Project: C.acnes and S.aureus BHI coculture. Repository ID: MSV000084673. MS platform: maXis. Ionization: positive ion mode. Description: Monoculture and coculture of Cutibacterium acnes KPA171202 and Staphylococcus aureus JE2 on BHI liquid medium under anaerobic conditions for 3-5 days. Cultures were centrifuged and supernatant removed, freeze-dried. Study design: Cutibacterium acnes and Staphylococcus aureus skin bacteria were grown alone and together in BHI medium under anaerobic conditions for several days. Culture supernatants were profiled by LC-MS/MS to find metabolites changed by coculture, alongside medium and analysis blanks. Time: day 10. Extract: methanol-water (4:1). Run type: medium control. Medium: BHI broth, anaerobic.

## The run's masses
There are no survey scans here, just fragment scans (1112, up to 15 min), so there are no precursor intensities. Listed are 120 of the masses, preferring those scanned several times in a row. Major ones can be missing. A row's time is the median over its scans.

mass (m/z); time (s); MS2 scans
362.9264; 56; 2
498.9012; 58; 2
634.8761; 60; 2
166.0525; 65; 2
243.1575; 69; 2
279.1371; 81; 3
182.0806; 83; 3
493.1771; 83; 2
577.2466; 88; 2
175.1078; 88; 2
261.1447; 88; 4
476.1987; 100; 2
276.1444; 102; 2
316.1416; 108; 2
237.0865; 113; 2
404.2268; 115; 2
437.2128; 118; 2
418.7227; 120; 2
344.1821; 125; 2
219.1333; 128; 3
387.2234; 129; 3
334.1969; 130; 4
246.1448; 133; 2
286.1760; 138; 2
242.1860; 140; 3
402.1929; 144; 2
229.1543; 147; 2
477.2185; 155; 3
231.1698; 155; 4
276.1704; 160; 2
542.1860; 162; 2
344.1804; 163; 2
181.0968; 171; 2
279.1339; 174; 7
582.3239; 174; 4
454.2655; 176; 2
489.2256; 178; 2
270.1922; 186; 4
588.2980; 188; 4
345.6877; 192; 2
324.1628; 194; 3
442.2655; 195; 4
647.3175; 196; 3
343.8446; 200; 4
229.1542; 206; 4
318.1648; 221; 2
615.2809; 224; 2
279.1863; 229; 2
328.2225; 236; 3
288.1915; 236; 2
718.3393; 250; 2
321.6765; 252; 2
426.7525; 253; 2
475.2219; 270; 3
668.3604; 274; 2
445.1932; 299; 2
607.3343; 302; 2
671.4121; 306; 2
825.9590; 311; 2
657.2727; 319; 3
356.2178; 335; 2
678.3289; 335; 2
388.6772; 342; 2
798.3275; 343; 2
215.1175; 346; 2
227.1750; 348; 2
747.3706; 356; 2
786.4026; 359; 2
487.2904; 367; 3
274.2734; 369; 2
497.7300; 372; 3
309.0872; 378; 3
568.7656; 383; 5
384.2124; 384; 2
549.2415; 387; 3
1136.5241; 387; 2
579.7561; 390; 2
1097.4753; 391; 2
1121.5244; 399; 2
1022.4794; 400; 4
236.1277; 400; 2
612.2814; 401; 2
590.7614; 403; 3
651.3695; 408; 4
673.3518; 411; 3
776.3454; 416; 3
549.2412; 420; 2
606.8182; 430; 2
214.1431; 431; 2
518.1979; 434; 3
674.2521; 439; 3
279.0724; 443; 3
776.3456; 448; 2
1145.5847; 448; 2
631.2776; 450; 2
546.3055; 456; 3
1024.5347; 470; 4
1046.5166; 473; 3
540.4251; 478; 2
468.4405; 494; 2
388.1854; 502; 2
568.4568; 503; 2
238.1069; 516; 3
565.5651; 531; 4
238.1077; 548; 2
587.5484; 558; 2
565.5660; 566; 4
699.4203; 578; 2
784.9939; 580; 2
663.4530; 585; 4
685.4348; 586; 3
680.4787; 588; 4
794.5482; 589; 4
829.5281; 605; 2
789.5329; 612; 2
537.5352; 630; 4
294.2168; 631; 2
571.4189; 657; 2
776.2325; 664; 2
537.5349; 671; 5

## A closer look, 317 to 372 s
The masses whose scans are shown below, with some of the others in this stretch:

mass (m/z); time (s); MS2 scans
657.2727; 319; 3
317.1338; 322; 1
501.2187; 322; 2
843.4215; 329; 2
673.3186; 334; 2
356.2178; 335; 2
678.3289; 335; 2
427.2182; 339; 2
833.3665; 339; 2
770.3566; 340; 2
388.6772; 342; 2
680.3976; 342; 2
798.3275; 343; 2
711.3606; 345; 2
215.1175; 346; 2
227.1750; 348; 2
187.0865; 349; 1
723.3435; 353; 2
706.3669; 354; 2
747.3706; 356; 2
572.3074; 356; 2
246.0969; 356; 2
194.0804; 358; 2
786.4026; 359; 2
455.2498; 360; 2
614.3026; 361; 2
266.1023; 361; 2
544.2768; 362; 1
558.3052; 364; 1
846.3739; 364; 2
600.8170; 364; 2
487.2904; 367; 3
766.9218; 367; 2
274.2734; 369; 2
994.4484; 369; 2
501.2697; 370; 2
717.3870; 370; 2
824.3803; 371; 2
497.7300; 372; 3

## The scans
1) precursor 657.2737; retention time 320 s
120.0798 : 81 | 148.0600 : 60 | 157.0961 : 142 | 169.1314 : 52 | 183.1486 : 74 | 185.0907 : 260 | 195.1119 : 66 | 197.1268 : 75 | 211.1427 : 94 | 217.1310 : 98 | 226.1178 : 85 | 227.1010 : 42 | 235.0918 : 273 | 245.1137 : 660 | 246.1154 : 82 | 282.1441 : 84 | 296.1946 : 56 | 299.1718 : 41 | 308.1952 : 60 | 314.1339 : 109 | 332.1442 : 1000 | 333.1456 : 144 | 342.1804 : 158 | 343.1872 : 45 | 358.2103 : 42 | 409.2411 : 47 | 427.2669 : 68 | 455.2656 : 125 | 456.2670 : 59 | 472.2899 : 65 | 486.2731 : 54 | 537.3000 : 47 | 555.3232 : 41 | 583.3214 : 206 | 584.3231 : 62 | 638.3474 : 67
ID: C27H41N6O13+; most likely C27H40N6O13 as [M+H]+. No structure assigned. (p = 0.76).
Annotated peaks:
120.0798: C8H10N+
148.0600: C5H10NO4+
157.0961: C7H13N2O2+
183.1486: C10H19N2O+
185.0907: C8H13N2O3+
195.1119: C10H15N2O2+
197.1268: C10H17N2O2+
211.1427: C11H19N2O2+
226.1178: C10H16N3O3+
227.1010: C10H15N2O4+
245.1137: C11H13N6O+
282.1441: C13H20N3O4+
296.1946: C15H26N3O3+
308.1952: C16H26N3O3+
314.1339: C13H20N3O6+
332.1442: C13H22N3O7+
342.1804: C19H24N3O3+
358.2103: C20H28N3O3+
472.2899: C25H38N5O4+

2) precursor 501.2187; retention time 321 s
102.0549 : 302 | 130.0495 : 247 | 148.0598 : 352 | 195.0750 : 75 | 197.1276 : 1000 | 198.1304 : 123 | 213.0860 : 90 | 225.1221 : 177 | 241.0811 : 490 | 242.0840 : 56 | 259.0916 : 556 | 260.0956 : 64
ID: C21H33N4O10+; most likely C21H32N4O10 as [M+H]+. No structure assigned. (p = 0.89). Class: Polypeptides.
Ranked candidates for C21H32N4O10 [M+H]+:
CC(C)CC(NC(=O)C1CCC(=O)N1)C(=O)NC(CCC(=O)O)C(=O)NC(CCC(=O)O)C(=O)O (in silico), p=0.08
CCC(C)C(NC(=O)C1CCC(=O)N1)C(=O)NC(CCC(=O)O)C(=O)NC(CCC(=O)O)C(=O)O (in silico), p=0.07
other, p=0.85
Annotated peaks:
102.0549: C4H8NO2+
130.0495: C5H8NO3+
148.0598: C5H10NO4+
195.0750: C9H11N2O3+
197.1276: C10H17N2O2+
213.0860: C9H13N2O4+
225.1221: C11H17N2O3+
241.0811: C10H13N2O5+
259.0916: C10H15N2O6+

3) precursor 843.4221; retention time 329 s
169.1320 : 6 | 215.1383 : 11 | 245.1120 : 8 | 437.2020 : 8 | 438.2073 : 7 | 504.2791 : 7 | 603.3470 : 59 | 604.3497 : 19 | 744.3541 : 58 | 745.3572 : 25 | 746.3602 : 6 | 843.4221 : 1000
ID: C38H60N8NaO12+; most likely C38H60N8O12 as [M+Na]+. No structure assigned. This ion alone may not settle the call. (p = 0.84).
Annotated peaks:
169.1320: C9H17N2O+
215.1383: C10H19N2O3+
744.3541: C35H50N7O11+
843.4221: precursor

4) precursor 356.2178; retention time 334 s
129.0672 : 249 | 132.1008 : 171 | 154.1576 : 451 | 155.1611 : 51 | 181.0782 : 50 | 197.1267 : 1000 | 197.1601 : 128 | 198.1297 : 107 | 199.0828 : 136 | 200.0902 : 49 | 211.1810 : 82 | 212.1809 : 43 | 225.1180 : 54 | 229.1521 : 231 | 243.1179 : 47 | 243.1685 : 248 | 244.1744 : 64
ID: Ion formula probably C17H30N3O5+. (p = 0.66).
Annotated peaks:
132.1008: C6H14NO2+
154.1576: C10H20N+
197.1267: C10H17N2O2+
199.0828: C9H13NO4+•
200.0902: C9H14NO4+
243.1685: C12H23N2O3+

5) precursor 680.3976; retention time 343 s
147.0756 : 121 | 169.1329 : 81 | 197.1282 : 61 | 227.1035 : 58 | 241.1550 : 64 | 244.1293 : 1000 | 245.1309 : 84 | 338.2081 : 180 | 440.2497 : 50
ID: C32H54N7O9+; most likely C32H53N7O9 as [M+H]+. No structure assigned. (p = 0.83).
Annotated peaks:
147.0756: C5H11N2O3+
169.1329: C9H17N2O+
197.1282: C10H17N2O2+
227.1035: C11H11N6+
244.1293: C11H14N7+
338.2081: C18H24N7+

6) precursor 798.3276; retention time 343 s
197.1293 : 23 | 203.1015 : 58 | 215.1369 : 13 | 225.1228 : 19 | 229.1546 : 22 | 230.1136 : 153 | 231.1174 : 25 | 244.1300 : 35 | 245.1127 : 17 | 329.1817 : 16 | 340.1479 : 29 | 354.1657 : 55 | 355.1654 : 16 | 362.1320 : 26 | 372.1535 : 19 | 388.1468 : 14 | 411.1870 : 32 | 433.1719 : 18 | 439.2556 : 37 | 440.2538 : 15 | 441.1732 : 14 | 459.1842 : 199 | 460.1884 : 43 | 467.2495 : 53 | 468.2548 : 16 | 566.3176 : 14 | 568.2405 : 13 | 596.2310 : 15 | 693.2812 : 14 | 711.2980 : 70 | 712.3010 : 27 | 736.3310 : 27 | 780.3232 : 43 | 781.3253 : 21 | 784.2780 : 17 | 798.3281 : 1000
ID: Ion formula probably C35H49N7NaO13+. (p = 0.51).
Annotated peaks:
225.1228: C11H17N2O3+
693.2812: C32H42N6NaO10+
711.2980: C34H43N6O11+
781.3253: C35H48N7NaO12+•
798.3281: precursor

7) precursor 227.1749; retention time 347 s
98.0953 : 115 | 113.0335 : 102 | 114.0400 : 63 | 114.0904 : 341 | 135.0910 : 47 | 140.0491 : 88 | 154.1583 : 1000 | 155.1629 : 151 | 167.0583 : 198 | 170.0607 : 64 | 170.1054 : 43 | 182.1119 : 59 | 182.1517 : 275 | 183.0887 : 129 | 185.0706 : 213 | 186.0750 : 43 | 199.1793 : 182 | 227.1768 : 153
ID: Ion formula probably C12H23N2O2+. This scan alone may not settle the call. (p = 0.83).
Ranked candidates for C12H22N2O2 [M+H]+:
Cyclo(L-leucyl-leucyl), CC(C)CC1NC(=O)C(CC(C)C)NC1=O, p=0.13
cyclo(L-isoleucyl-isoleucyl), CCC(C)C1NC(=O)C(C(C)CC)NC1=O, p=0.04
1,8-diazacyclotetradeca-7,14-diene-7,14-diol, OC1=NCCCCCC(O)=NCCCCC1, p=0.04
other, p=0.79
Annotated peaks:
98.0953: C6H12N+
113.0335: C4H5N2O2+
114.0904: C6H12NO+
154.1583: C10H20N+
199.1793: C11H23N2O+
227.1768: precursor

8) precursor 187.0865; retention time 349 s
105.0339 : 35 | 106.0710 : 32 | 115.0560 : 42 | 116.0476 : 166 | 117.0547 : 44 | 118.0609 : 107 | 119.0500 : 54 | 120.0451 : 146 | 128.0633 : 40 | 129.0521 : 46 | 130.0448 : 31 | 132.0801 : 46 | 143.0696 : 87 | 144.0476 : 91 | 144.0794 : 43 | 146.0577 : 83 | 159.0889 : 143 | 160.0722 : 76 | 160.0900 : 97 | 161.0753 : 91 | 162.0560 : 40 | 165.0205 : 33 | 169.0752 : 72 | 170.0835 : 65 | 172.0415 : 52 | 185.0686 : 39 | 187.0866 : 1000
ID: The ion is C11H11N2O+.

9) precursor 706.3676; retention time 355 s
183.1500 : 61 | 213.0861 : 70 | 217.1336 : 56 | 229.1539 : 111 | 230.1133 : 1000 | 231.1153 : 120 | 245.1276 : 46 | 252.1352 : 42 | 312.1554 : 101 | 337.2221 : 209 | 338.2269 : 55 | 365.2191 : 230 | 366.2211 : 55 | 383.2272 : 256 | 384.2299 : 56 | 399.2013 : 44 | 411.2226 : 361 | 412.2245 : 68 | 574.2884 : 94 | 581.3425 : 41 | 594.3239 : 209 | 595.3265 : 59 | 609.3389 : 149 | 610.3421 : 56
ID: Ranked ion formulas (unconfirmed): C37H53N3NaO9+, score 0.21. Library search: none.

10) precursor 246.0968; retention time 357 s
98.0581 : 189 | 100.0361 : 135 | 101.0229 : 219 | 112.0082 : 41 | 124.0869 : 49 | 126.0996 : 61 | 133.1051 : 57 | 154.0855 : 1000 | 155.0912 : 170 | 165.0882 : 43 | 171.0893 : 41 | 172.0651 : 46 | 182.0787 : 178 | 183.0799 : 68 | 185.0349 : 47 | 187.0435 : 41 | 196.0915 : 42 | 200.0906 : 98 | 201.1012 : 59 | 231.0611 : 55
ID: Ion formula probably C10H16NO6+. This scan alone may not settle the call. (p = 0.84).
Annotated peaks:
101.0229: C4H5O3+
154.0855: C8H12NO2+
200.0906: C9H14NO4+

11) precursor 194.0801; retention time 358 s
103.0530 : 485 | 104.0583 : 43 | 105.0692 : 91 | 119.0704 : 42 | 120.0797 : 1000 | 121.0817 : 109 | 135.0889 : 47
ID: Tentatively N-Formyl-phenylalanine, O=CNC(Cc1ccccc1)C(=O)O (C10H11NO3, [M+H]+). (p = 0.67). Class: Carboxylic acids and derivatives.
Ranked candidates for C10H11NO3 [M+H]+:
N-Formyl-phenylalanine, O=CNC(Cc1ccccc1)C(=O)O, p=0.67
(2-formamido-1-phenylethyl) formate, O=CNCC(OC=O)c1ccccc1, p=0.03
other, p=0.30
Annotated peaks:
103.0530: C8H7+
105.0692: C8H9+
120.0797: C8H10N+

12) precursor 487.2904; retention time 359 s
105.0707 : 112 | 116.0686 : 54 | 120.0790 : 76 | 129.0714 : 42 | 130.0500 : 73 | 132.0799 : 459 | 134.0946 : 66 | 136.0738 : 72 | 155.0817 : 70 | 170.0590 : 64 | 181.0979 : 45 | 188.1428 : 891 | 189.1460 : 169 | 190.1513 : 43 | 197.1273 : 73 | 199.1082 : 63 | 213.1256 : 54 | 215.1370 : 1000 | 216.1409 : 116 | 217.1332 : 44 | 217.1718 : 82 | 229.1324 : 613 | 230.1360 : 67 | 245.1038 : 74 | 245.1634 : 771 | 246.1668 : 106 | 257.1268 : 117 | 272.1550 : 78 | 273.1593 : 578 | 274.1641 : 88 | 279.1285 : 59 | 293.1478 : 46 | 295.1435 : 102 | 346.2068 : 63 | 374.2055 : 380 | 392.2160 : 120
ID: C26H39N4O5+; most likely C26H38N4O5 as [M+H]+. No structure assigned. (p = 0.75).
Annotated peaks:
130.0500: C5H8NO3+
132.0799: C9H10N+
155.0817: C7H11N2O2+
170.0590: C11H8NO+
188.1428: C13H18N+
197.1273: C10H17N2O2+
213.1256: C15H17O+
217.1332: C13H17N2O+
229.1324: C14H17N2O+
245.1634: C15H21N2O+
257.1268: C15H17N2O2+
273.1593: C16H21N2O2+
293.1478: C15H21N2O4+
295.1435: C18H19N2O2+
374.2055: C20H28N3O4+
392.2160: C20H30N3O5+

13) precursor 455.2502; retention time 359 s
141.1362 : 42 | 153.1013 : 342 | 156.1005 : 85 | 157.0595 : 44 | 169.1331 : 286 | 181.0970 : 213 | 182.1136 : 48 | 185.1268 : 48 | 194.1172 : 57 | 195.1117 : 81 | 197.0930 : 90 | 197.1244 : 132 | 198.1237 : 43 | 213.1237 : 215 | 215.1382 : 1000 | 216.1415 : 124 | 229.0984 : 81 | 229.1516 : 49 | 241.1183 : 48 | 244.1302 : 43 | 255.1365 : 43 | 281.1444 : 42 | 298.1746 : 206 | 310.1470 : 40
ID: Ion formula probably C21H35N4O7+. (p = 0.66).
Annotated peaks:
153.1013: C8H13N2O+
156.1005: C8H14NO2+
157.0595: C6H9N2O3+
169.1331: C9H17N2O+
181.0970: C9H13N2O2+
182.1136: C5H16N3O4+
185.1268: C9H17N2O2+
194.1172: C11H16NO2+
195.1117: C10H15N2O2+
197.1244: C5H17N4O4+
198.1237: C9H16N3O2+
215.1382: C10H19N2O3+
241.1183: C11H17N2O4+
281.1444: C9H21N4O6+
298.1746: C14H24N3O4+

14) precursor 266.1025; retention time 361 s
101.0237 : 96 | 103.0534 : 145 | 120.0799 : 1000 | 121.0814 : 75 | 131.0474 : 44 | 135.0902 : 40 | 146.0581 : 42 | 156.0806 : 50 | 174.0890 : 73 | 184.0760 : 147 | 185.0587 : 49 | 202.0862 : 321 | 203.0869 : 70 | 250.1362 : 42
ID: Tentatively N-succinyl-phenylalanine, O=C(O)CCC(=O)NC(Cc1ccccc1)C(=O)O (C13H15NO5, [M+H]+). (p = 0.67). Class: Carboxylic acids and derivatives.
Ranked candidates for C13H15NO5 [M+H]+:
N-succinyl-phenylalanine, O=C(O)CCC(=O)NC(Cc1ccccc1)C(=O)O, p=0.67
other, p=0.33
Annotated peaks:
101.0237: C4H5O3+
103.0534: C8H7+
120.0799: C8H10N+
156.0806: C11H10N+
185.0587: C12H9O2+
202.0862: C12H12NO2+

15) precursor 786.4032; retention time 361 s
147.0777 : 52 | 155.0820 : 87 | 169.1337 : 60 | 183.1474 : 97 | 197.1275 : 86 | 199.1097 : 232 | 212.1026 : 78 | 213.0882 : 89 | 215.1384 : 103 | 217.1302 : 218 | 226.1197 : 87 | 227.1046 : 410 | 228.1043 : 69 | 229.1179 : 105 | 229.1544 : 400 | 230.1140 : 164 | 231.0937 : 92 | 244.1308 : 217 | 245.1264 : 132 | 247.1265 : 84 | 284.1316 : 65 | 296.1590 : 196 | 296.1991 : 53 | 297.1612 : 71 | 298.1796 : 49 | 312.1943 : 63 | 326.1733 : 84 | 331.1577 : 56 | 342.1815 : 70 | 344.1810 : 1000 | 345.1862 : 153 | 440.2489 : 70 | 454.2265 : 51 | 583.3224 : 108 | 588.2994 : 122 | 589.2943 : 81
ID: C38H56N7O11+; most likely C38H55N7O11 as [M+H]+. No structure assigned. (p = 0.77).
Annotated peaks:
169.1337: C9H17N2O+
197.1275: C10H17N2O2+
199.1097: C12H13N3+•
212.1026: C9H14N3O3+
213.0882: C10H9N6+
215.1384: C10H19N2O3+
229.1544: C11H21N2O3+
230.1140: C10H12N7+
244.1308: C13H16N4O+•
296.1590: C14H22N3O4+
296.1991: C20H26NO+
298.1796: C19H24NO2+
312.1943: C20H26NO2+
326.1733: C20H24NO3+
331.1577: C12H27O10+
583.3224: C30H43N6O6+
588.2994: C29H42N5O8+
589.2943: C28H41N6O8+

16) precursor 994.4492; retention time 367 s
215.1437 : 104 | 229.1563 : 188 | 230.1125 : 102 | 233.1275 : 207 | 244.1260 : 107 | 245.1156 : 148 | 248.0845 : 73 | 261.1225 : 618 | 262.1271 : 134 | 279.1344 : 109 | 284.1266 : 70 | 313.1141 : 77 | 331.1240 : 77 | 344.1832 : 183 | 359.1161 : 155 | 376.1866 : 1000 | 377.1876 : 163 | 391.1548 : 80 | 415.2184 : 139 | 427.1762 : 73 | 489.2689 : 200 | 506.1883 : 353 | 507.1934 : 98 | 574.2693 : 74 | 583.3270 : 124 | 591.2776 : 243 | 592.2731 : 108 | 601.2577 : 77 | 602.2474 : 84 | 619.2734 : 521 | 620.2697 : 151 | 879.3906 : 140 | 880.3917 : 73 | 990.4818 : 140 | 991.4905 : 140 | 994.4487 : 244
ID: Ion formula probably C47H64N9O15+. (p = 0.61).
Annotated peaks:
229.1563: C14H19N3+•
230.1125: C9H16N3O4+
233.1275: C13H17N2O2+
245.1156: C15H17O3+
261.1225: C14H17N2O3+
279.1344: C15H15N6+
284.1266: C17H18NO3+
344.1832: C20H26NO4+
994.4487: precursor

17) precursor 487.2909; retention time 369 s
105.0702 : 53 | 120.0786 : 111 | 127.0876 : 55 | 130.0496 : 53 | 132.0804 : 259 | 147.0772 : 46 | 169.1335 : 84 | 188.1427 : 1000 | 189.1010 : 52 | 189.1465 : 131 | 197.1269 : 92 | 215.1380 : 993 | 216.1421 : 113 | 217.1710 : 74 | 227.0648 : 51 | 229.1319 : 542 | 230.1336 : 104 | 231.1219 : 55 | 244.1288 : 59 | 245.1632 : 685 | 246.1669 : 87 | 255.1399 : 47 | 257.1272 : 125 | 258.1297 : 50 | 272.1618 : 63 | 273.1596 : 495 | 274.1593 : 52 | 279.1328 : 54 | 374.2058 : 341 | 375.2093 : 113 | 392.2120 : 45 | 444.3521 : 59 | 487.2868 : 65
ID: C26H39N4O5+; most likely C26H38N4O5 as [M+H]+. No structure assigned. (p = 0.76).
Annotated peaks:
105.0702: C8H9+
130.0496: C5H8NO3+
132.0804: C9H10N+
169.1335: C9H17N2O+
188.1427: C13H18N+
189.1010: C11H13N2O+
197.1269: C10H17N2O2+
215.1380: C10H19N2O3+
227.0648: C9H11N2O5+
229.1319: C14H17N2O+
231.1219: C11H19O5+
244.1288: C10H18N3O4+
245.1632: C15H21N2O+
257.1272: C15H17N2O2+
273.1596: C16H21N2O2+
279.1328: C14H19N2O4+
374.2058: C20H28N3O4+
487.2868: precursor

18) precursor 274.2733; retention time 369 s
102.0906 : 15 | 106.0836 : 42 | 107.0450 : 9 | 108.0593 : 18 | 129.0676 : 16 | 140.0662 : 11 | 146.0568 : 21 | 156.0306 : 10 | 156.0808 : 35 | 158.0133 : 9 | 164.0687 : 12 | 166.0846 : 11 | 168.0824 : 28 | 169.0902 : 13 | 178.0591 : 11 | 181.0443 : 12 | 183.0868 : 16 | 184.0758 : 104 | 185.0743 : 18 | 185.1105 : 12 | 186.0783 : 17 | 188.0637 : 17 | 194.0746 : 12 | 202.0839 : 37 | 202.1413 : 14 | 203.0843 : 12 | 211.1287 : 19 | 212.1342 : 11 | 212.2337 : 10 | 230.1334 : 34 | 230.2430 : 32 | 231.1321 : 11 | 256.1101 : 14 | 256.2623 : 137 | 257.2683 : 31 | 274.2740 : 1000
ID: Neutral losses: H2O to 256.2623. No confident formula. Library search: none.

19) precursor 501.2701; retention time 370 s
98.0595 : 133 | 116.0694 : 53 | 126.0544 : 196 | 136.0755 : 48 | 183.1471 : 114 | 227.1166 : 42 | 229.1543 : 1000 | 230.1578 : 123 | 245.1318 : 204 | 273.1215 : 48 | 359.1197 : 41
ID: Ion formula probably C26H37N4O6+. (p = 0.59).
Ranked candidates for C26H36N4O6 [M+H]+:
CCC(C)C(NC(=O)C1CCCN1C(=O)C(Cc1ccccc1)NC(=O)C1CCCN1C=O)C(=O)O (in silico), p=0.11
other, p=0.89
Annotated peaks:
98.0595: C5H8NO+
116.0694: C5H10NO2+
126.0544: C6H8NO2+
136.0755: C8H10NO+
227.1166: C14H15N2O+
229.1543: C11H21N2O3+
245.1318: C19H17+
273.1215: C15H17N2O3+

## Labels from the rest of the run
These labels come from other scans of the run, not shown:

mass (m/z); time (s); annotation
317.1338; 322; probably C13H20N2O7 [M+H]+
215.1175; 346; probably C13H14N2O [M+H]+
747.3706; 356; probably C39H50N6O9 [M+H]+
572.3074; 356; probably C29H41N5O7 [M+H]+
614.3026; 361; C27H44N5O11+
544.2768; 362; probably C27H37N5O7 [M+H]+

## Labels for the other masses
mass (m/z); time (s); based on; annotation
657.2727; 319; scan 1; probably C27H40N6O13 [M+H]+
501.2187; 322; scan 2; probably C21H32N4O10 [M+H]+
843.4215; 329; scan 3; probably C38H60N8O12 [M+Na]+
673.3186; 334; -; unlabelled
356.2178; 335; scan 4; tentatively C17H30N3O5+
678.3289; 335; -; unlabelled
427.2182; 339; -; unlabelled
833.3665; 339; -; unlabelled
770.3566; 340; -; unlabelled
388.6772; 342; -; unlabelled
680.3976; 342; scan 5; probably C32H53N7O9 [M+H]+
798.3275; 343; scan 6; tentatively C35H49N7NaO13+
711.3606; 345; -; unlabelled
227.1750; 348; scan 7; tentatively C12H23N2O2+
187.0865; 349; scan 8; probably C11H11N2O+
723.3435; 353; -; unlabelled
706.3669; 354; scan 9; unlabelled
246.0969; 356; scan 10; tentatively C10H16NO6+
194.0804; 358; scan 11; tentatively N-Formyl-phenylalanine, C10H11NO3 [M+H]+
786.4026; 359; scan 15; probably C38H55N7O11 [M+H]+
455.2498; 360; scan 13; tentatively C21H35N4O7+
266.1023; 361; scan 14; tentatively N-succinyl-phenylalanine, C13H15NO5 [M+H]+
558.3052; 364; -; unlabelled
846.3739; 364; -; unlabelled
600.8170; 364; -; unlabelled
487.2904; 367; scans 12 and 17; probably C26H38N4O5 [M+H]+
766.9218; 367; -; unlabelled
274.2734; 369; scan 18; unlabelled
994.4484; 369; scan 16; tentatively C47H64N9O15+
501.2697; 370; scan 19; tentatively C26H37N4O6+
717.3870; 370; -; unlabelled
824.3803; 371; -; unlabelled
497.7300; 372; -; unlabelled